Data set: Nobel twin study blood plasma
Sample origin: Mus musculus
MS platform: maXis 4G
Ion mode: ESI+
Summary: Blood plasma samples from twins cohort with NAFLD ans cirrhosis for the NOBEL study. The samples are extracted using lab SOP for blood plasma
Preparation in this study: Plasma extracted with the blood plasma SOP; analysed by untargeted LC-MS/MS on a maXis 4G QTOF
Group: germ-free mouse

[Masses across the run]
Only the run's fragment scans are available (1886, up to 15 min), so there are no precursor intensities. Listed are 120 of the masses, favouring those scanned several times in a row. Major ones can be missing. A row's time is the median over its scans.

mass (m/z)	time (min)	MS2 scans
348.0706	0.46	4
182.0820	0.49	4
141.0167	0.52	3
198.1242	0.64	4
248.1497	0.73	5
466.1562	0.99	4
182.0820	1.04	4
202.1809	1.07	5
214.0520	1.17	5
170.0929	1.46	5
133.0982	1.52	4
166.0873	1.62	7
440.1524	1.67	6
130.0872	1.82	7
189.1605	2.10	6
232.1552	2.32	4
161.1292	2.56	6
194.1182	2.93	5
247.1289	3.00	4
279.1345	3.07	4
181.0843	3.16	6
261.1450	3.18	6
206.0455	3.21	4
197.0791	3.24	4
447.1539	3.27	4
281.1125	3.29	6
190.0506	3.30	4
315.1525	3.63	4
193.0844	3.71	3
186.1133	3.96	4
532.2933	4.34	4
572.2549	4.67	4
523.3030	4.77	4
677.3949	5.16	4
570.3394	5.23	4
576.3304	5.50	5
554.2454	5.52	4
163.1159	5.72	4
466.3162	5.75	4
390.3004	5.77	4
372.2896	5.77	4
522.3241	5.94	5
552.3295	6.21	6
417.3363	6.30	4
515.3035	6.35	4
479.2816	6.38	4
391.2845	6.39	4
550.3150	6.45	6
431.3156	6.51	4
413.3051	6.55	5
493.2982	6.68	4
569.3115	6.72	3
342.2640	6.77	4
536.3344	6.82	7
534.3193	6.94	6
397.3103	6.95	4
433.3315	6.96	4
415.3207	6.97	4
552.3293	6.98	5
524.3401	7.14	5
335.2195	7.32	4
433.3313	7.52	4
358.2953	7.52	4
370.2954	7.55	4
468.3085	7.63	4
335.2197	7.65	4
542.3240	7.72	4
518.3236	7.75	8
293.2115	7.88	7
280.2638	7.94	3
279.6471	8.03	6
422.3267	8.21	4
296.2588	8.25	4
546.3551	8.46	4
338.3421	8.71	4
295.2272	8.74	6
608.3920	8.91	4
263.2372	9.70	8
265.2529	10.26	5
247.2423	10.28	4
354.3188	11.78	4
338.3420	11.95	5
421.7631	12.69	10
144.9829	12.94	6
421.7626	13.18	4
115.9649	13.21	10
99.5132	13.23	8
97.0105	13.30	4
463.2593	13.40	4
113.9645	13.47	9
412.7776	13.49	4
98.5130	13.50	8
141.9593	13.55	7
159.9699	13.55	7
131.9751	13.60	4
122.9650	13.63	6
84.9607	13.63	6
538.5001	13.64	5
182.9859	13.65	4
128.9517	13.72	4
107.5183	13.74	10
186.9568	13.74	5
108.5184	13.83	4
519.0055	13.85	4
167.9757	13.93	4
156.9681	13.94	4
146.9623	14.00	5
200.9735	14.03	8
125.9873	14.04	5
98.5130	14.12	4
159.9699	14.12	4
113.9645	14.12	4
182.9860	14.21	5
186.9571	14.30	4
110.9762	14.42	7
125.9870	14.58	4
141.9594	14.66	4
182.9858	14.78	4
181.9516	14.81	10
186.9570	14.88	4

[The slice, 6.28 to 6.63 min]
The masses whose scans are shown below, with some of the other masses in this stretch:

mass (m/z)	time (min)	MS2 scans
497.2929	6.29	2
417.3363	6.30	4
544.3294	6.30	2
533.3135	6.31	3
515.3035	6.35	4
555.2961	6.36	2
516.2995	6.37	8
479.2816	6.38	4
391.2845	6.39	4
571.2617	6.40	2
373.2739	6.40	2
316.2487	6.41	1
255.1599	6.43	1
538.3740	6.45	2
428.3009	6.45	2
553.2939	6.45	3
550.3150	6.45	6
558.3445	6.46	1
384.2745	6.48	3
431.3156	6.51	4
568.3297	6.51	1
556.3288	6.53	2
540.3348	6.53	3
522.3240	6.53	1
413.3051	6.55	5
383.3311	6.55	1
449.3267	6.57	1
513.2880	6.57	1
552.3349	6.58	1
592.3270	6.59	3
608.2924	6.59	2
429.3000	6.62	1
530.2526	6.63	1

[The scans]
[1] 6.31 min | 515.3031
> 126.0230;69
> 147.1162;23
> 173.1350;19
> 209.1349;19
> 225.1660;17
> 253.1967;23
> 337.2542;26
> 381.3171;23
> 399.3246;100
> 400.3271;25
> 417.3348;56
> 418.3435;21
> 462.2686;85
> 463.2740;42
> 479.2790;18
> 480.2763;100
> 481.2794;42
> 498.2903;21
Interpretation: The ion is C27H47O7S+.

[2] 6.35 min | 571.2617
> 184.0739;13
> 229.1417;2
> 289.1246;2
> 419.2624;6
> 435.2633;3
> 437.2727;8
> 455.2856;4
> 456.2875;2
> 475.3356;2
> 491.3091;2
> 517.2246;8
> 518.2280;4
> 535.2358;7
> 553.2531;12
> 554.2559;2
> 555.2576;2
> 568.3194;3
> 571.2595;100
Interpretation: Losses from the precursor: H2O to 553.2531, SO3 to 491.3091.

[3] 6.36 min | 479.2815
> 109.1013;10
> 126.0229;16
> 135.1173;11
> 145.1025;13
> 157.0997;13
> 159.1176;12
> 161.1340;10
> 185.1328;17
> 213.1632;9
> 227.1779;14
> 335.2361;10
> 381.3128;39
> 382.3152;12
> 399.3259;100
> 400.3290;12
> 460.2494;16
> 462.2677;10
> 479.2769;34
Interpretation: Best ion formula, uncertain: C27H43O5S+. A better scan would help confirm this. Confidence 0.77.
Fragment ions: m/z 109.1013 C8H13+; m/z 135.1173 C10H15+; m/z 145.1025 C11H13+; m/z 159.1176 C12H15+; m/z 161.1340 C12H17+; m/z 185.1328 C14H17+; m/z 399.3259 C27H43O2+

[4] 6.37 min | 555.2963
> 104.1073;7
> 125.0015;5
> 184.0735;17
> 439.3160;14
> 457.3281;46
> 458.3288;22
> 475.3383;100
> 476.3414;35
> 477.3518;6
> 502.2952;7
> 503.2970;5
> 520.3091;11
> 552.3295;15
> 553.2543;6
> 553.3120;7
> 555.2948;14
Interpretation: The ion is C27H48NaO8S+. A better scan would help confirm this.

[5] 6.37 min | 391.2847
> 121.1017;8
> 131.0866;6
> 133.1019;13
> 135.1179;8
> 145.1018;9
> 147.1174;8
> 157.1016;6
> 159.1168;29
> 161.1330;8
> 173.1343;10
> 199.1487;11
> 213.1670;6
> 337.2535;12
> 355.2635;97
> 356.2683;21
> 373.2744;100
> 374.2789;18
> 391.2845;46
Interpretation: The ion is C24H39O4+. Confidence 1.00. Likely class: Steroids and steroid derivatives.
Fragment ions: m/z 121.1017 C9H13+; m/z 131.0866 C10H11+; m/z 133.1019 C10H13+; m/z 135.1179 C10H15+; m/z 145.1018 C11H13+; m/z 147.1174 C11H15+; m/z 157.1016 C12H13+; m/z 159.1168 C12H15+; m/z 161.1330 C12H17+; m/z 173.1343 C13H17+; m/z 199.1487 C15H19+; m/z 337.2535 C24H33O+; m/z 355.2635 C24H35O2+; m/z 373.2744 C24H37O3+; m/z 391.2845 C24H39O4+ precursor
Ranked candidates: 3beta-Hydroxy-11-oxo-5beta-cholan-24-oic Acid, CC(CCC(=O)O)C1CCC2C3CCC4CC(O)CCC4(C)C3C(=O)CC12C as [M+H]+: 6%; cholic acid, CC(CCC(=O)O)C1CCC2C3C(O)CC4CC(O)CCC4(C)C3CC(O)C12C as [M+H-H2O]+: 4%; 3a,7k-chenodeoxy-cholic-acid, CC(CCC(=O)O)C1CCC2C3C(=O)CC4CC(O)CCC4(C)C3CCC12C as [M+H]+: 4%; not listed: 86%

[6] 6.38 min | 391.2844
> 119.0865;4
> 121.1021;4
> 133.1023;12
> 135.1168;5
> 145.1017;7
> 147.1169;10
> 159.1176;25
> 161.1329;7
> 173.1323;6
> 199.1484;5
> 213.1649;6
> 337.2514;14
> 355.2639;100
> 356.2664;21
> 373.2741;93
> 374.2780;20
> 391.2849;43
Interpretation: The ion is C24H39O4+. Confidence 1.00. Likely class: Steroids and steroid derivatives.
Fragment ions: m/z 119.0865 C9H11+; m/z 121.1021 C9H13+; m/z 133.1023 C10H13+; m/z 135.1168 C10H15+; m/z 145.1017 C11H13+; m/z 147.1169 C11H15+; m/z 159.1176 C12H15+; m/z 161.1329 C12H17+; m/z 199.1484 C15H19+; m/z 213.1649 C16H21+; m/z 355.2639 C24H35O2+; m/z 373.2741 C24H37O3+; m/z 391.2849 C24H39O4+ precursor
Ranked candidates: 3beta-Hydroxy-11-oxo-5beta-cholan-24-oic Acid, CC(CCC(=O)O)C1CCC2C3CCC4CC(O)CCC4(C)C3C(=O)CC12C as [M+H]+: 6%; cholic acid, CC(CCC(=O)O)C1CCC2C3C(O)CC4CC(O)CCC4(C)C3CC(O)C12C as [M+H-H2O]+: 4%; 3a,7k-chenodeoxy-cholic-acid, CC(CCC(=O)O)C1CCC2C3C(=O)CC4CC(O)CCC4(C)C3CCC12C as [M+H]+: 4%; not listed: 86%

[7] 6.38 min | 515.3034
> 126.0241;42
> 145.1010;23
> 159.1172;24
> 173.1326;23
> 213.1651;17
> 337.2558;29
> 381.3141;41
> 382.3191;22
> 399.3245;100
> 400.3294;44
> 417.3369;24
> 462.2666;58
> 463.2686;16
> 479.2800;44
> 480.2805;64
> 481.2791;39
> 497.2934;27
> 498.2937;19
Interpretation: The ion is C27H47O7S+. Much of the strong signal is not assigned to this ion.

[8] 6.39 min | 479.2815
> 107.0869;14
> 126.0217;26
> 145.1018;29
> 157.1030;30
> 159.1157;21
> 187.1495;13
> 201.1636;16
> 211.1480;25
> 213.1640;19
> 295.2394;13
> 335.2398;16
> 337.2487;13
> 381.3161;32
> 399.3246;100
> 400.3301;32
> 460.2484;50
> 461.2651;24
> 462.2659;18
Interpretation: Best ion formula, uncertain: C27H43O5S+.

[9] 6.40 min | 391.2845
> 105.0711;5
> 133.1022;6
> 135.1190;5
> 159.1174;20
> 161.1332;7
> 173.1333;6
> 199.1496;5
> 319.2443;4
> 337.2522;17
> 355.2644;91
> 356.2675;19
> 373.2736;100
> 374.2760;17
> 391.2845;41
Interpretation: The ion is C24H39O4+.

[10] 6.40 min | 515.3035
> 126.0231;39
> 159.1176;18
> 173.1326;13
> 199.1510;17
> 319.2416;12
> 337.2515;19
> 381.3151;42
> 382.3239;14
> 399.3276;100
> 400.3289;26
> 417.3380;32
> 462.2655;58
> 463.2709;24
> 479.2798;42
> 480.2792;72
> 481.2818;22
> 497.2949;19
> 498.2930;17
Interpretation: The ion is C27H47O7S+.

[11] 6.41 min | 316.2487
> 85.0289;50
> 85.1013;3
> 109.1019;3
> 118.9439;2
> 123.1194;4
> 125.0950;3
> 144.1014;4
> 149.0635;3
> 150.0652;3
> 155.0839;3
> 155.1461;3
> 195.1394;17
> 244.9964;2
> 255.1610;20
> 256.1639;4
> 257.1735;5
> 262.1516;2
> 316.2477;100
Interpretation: Fragments with one fitting formula: 109.1019 C8H13+, 85.1013 C6H13+, 85.0289 C4H5O2+. Ranked ion formulas (unconfirmed): C17H34NO4+, score 0.11.

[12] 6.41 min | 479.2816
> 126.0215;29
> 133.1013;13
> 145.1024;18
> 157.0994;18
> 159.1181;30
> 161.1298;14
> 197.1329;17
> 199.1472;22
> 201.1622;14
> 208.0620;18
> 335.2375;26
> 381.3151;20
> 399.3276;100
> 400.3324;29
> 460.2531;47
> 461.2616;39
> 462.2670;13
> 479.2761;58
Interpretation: Losses from the precursor: SO3 to 399.3276. Fragments with one fitting formula: 159.1181 C12H15+, 145.1024 C11H13+, 133.1013 C10H13+.

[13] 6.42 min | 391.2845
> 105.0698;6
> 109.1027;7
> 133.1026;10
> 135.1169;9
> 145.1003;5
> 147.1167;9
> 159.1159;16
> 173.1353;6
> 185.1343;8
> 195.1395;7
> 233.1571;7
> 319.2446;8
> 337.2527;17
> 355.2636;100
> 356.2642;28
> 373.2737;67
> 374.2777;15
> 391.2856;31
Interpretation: The ion is C24H39O4+. A better scan would help confirm this. Confidence 0.98.
Fragment ions: m/z 105.0698 C8H9+; m/z 109.1027 C8H13+; m/z 133.1026 C10H13+; m/z 135.1169 C10H15+; m/z 185.1343 C14H17+; m/z 195.1395 C12H19O2+; m/z 319.2446 C24H31+; m/z 337.2527 C24H33O+; m/z 355.2636 C24H35O2+; m/z 391.2856 C24H39O4+ precursor

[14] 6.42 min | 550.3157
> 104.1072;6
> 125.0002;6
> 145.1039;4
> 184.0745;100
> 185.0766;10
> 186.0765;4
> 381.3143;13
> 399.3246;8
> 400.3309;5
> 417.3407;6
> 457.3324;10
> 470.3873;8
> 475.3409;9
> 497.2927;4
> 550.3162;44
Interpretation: Best ion formula, uncertain: C26H49NO9P+. A better scan would help confirm this. Confidence 0.76.
Fragment ions: m/z 104.1072 C5H14NO+; m/z 125.0002 C2H6O4P+; m/z 184.0745 C5H15NO4P+; m/z 381.3143 C20H46O4P+; m/z 550.3162 C26H49NO9P+ precursor

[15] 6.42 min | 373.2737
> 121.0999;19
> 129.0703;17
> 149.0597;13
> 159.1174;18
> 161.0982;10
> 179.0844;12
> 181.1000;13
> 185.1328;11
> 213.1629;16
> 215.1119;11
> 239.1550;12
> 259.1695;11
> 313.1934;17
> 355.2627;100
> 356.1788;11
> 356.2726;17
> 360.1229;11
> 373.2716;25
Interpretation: Best ion formula, uncertain: C24H37O3+.

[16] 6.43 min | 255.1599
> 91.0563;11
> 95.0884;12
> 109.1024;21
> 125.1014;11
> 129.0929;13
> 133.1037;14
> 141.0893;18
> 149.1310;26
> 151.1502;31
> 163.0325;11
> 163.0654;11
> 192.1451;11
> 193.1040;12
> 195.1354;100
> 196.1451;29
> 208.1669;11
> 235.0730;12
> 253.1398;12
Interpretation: Losses from the precursor: C6H10O4 to 109.1024. Fragments with one fitting formula: 109.1024 C8H13+.

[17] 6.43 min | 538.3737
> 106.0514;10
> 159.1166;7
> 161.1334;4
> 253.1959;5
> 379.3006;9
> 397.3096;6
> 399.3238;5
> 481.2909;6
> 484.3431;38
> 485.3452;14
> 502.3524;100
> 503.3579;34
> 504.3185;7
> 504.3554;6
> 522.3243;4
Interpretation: C30H52NO7+; most likely C30H51NO7 as [M+H]+. No structure assigned.

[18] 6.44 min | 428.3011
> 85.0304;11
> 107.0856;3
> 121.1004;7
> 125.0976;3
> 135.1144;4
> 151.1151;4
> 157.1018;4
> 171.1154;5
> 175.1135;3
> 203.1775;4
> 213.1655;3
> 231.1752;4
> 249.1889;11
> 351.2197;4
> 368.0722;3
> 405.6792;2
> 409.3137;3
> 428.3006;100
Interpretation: Fragments with one fitting formula: 157.1018 C12H13+, 125.0976 C8H13O+, 107.0856 C8H11+.

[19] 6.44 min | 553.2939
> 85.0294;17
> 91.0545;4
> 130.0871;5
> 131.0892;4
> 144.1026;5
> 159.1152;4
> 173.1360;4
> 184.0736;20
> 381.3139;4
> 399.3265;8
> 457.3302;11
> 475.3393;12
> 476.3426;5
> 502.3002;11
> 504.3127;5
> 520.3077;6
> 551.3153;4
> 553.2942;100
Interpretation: Fragments with one fitting formula: 130.0871 C6H12NO2+, 91.0545 C7H7+, 85.0294 C4H5O2+. Commonly read as 91.0545 (benzyl or tropylium), though other structures fit.

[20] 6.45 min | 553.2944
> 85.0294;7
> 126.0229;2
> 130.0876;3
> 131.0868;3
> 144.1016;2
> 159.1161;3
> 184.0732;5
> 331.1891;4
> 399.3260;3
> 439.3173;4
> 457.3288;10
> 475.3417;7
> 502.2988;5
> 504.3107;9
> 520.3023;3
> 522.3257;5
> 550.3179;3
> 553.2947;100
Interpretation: Fragments with one fitting formula: 131.0868 C10H11+, 130.0876 C6H12NO2+, 85.0294 C4H5O2+.

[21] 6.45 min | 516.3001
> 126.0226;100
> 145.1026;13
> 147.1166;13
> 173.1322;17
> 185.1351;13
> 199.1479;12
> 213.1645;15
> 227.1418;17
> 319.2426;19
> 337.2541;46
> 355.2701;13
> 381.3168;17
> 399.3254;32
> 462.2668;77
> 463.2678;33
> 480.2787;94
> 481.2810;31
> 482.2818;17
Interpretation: The ion is C26H46NO7S+. A better scan would help confirm this. Confidence 0.93.
Fragment ions: m/z 126.0226 C2H8NO3S+; m/z 145.1026 C11H13+; m/z 213.1645 C16H21+; m/z 319.2426 C24H31+; m/z 337.2541 C24H33O+; m/z 355.2701 C21H39O2S+; m/z 480.2787 C26H42NO5S+

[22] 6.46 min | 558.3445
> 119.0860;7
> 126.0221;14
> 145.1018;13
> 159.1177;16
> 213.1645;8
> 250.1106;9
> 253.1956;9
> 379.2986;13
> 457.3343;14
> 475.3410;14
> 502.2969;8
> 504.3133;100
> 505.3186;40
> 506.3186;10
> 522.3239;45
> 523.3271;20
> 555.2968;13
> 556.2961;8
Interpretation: Tentatively CC(CCCC(C)C1CCC2C3C(O)CC4CC(O)CCC4(C)C3CC(O)C12C)C(=O)NCCS(=O)(=O)O or a related isomer (C29H51NO7S, [M+H]+). Confidence 0.52.
Fragment ions: m/z 119.0860 C9H11+; m/z 126.0221 C2H8NO3S+; m/z 145.1018 C11H13+; m/z 159.1177 C12H15+; m/z 213.1645 C16H21+; m/z 253.1956 C19H25+; m/z 457.3343 C29H45O4+
Ranked candidates for C29H51NO7S [M+H]+: CC(CCCC(C)C1CCC2C3C(O)CC4CC(O)CCC4(C)C3CC(O)C12C)C(=O)NCCS(=O)(=O)O: 30%; CC(CCCC(C)C1CCC2C3C(O)CC4CC(O)CC(O)C4(C)C3CCC12C)C(=O)NCCS(=O)(=O)O: 7%; not listed: 63%

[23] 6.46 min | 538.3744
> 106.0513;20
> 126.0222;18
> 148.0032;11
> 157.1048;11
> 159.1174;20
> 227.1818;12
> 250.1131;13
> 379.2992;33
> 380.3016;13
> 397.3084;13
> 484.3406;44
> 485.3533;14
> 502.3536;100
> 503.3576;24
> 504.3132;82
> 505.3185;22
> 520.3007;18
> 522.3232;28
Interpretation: Best ion formula, uncertain: C30H52NO7+.

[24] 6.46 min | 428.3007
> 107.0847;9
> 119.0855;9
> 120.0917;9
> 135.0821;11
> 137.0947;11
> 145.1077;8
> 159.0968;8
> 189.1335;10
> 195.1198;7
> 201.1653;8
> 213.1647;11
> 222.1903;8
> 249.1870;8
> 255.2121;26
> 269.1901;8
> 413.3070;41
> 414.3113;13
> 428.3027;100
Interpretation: Fragments with one fitting formula: 135.0821 C9H11O+, 119.0855 C9H11+.

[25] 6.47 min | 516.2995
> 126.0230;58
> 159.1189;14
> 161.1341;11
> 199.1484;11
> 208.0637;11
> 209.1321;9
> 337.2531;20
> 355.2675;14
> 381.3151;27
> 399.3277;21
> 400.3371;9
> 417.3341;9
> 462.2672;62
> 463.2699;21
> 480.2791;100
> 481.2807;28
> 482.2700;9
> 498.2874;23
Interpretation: [M+H]+ of C26H45NO7S; probably taurohyocholic acid, CC(CCC(=O)NCCS(=O)(=O)O)C1CCC2C3C(O)C(O)C4CC(O)CCC4(C)C3CCC12C or a near isomer. Confidence 0.90. Likely class: Steroids and steroid derivatives.
Fragment ions: m/z 126.0230 C2H8NO3S+; m/z 161.1341 C12H17+; m/z 199.1484 C15H19+; m/z 337.2531 C24H33O+; m/z 355.2675 C21H39O2S+; m/z 480.2791 C26H42NO5S+
Ranked candidates for C26H45NO7S [M+H]+: taurohyocholic acid, CC(CCC(=O)NCCS(=O)(=O)O)C1CCC2C3C(O)C(O)C4CC(O)CCC4(C)C3CCC12C: 36%; CC(CCC(=O)NCCS(=O)(=O)O)C1CCC2C3CC(O)C4CC(O)CCC4(C)C3CC(O)C12C: 7%; CC(CCC(=O)NCCS(=O)(=O)O)C1CCC2C3(O)CCC4CC(O)CCC4(C)C3CC(O)C12C: 5%; not listed: 52%

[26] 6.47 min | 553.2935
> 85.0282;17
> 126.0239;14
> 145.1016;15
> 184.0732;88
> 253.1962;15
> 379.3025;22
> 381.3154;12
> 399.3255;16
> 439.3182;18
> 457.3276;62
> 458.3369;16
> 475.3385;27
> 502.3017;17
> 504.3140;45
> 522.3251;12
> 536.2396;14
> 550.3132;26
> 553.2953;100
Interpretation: Fragments with one fitting formula: 145.1016 C11H13+, 85.0282 C4H5O2+.

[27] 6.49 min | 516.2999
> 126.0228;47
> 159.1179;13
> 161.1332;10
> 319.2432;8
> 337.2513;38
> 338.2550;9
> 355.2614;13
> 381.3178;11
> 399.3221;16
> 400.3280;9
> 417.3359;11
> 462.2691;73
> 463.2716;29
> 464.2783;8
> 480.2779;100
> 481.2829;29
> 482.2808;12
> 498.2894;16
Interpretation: [M+H]+ of C26H45NO7S: taurohyocholic acid, CC(CCC(=O)NCCS(=O)(=O)O)C1CCC2C3C(O)C(O)C4CC(O)CCC4(C)C3CCC12C, or an isomer much like it. Confidence 0.93. Likely class: Steroids and steroid derivatives.
Fragment ions: m/z 126.0228 C2H8NO3S+; m/z 159.1179 C12H15+; m/z 161.1332 C12H17+; m/z 319.2432 C24H31+; m/z 400.3280 C23H46NO2S+; m/z 462.2691 C26H40NO4S+; m/z 480.2779 C26H42NO5S+; m/z 498.2894 C26H44NO6S+
Ranked candidates for C26H45NO7S [M+H]+: taurohyocholic acid, CC(CCC(=O)NCCS(=O)(=O)O)C1CCC2C3C(O)C(O)C4CC(O)CCC4(C)C3CCC12C: 37%; CC(CCC(=O)NCCS(=O)(=O)O)C1CCC2C3CC(O)C4CC(O)CCC4(C)C3CC(O)C12C: 7%; CC(CCC(=O)NCCS(=O)(=O)O)C1CCC2C3(O)CCC4CC(O)CCC4(C)C3CC(O)C12C: 5%; not listed: 51%

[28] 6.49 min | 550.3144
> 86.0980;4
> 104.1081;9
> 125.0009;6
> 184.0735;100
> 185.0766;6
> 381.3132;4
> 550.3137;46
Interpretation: C26H49NO9P+; most likely C26H48NO9P as [M+H]+. No structure assigned. Confidence 0.86. Likely class: Glycerophospholipids.
Fragment ions: m/z 104.1081 C5H14NO+; m/z 125.0009 C2H6O4P+; m/z 184.0735 C5H15NO4P+; m/z 381.3132 C20H46O4P+; m/z 550.3137 C26H49NO9P+ precursor

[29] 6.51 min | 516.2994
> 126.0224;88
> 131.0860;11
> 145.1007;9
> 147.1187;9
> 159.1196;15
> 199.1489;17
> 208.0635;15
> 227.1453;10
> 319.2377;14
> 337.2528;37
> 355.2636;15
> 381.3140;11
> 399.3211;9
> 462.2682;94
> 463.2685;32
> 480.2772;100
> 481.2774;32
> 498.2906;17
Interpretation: The ion is C26H46NO7S+. Confidence 1.00. Likely class: Steroids and steroid derivatives.
Fragment ions: m/z 126.0224 C2H8NO3S+; m/z 131.0860 C10H11+; m/z 199.1489 C15H19+; m/z 227.1453 C16H19O+; m/z 337.2528 C24H33O+; m/z 355.2636 C24H35O2+; m/z 462.2682 C26H40NO4S+; m/z 498.2906 C26H44NO6S+

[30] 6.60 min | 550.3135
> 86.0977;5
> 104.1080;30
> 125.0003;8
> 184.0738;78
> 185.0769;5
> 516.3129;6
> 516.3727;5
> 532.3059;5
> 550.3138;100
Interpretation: C26H49NO9P+; most likely C26H48NO9P as [M+H]+. No structure assigned. Confidence 0.85.
Fragment ions: m/z 86.0977 C5H12N+; m/z 104.1080 C5H14NO+; m/z 125.0003 C2H6O4P+; m/z 184.0738 C5H15NO4P+; m/z 532.3059 C26H47NO8P+

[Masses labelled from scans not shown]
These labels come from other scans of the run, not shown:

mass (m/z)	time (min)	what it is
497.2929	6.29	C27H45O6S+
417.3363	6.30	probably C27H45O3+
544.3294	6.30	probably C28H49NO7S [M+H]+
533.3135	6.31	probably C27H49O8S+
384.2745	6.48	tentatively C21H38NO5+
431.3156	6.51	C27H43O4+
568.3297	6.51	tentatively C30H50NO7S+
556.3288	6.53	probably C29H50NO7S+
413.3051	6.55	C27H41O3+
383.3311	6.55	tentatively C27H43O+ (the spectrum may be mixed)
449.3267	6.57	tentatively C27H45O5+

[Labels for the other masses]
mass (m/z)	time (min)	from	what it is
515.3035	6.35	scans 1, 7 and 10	probably C27H47O7S+
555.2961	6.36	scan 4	probably C27H48NaO8S+
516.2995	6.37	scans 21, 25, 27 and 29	likely taurohyocholic acid or an isomer, C26H45NO7S [M+H]+
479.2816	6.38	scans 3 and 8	tentatively C27H43O5S+
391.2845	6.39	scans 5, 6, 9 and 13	C24H39O4+
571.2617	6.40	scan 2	unknown
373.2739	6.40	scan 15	tentatively C24H37O3+
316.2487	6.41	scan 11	unknown
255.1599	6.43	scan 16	unknown
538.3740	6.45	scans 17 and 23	probably C30H51NO7 [M+H]+
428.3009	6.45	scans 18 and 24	unknown
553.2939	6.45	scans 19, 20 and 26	unknown
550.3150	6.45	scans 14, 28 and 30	probably C26H48NO9P [M+H]+
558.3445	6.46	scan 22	tentatively CC(CCCC(C)C1CCC2C3C(O)CC4CC(O)CCC4(C)C3CC(O)C12C)C(=O)NCCS(=O)(=O)O or an isomer, C29H51NO7S [M+H]+
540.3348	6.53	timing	probably [M+H-H2O]+ of the molecule that gives 558.3445 (C29H51NO7S)
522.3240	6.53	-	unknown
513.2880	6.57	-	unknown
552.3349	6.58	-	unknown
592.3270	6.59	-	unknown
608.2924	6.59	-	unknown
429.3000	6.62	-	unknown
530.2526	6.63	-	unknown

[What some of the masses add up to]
- At 6.46 min, 2 masses probably come from one molecule, tentatively CC(CCCC(C)C1CCC2C3C(O)CC4CC(O)CCC4(C)C3CC(O)C12C)C(=O)NCCS(=O)(=O)O or an isomer (C29H51NO7S): 558.3445 [M+H]+ and 540.3348 [M+H-H2O]+.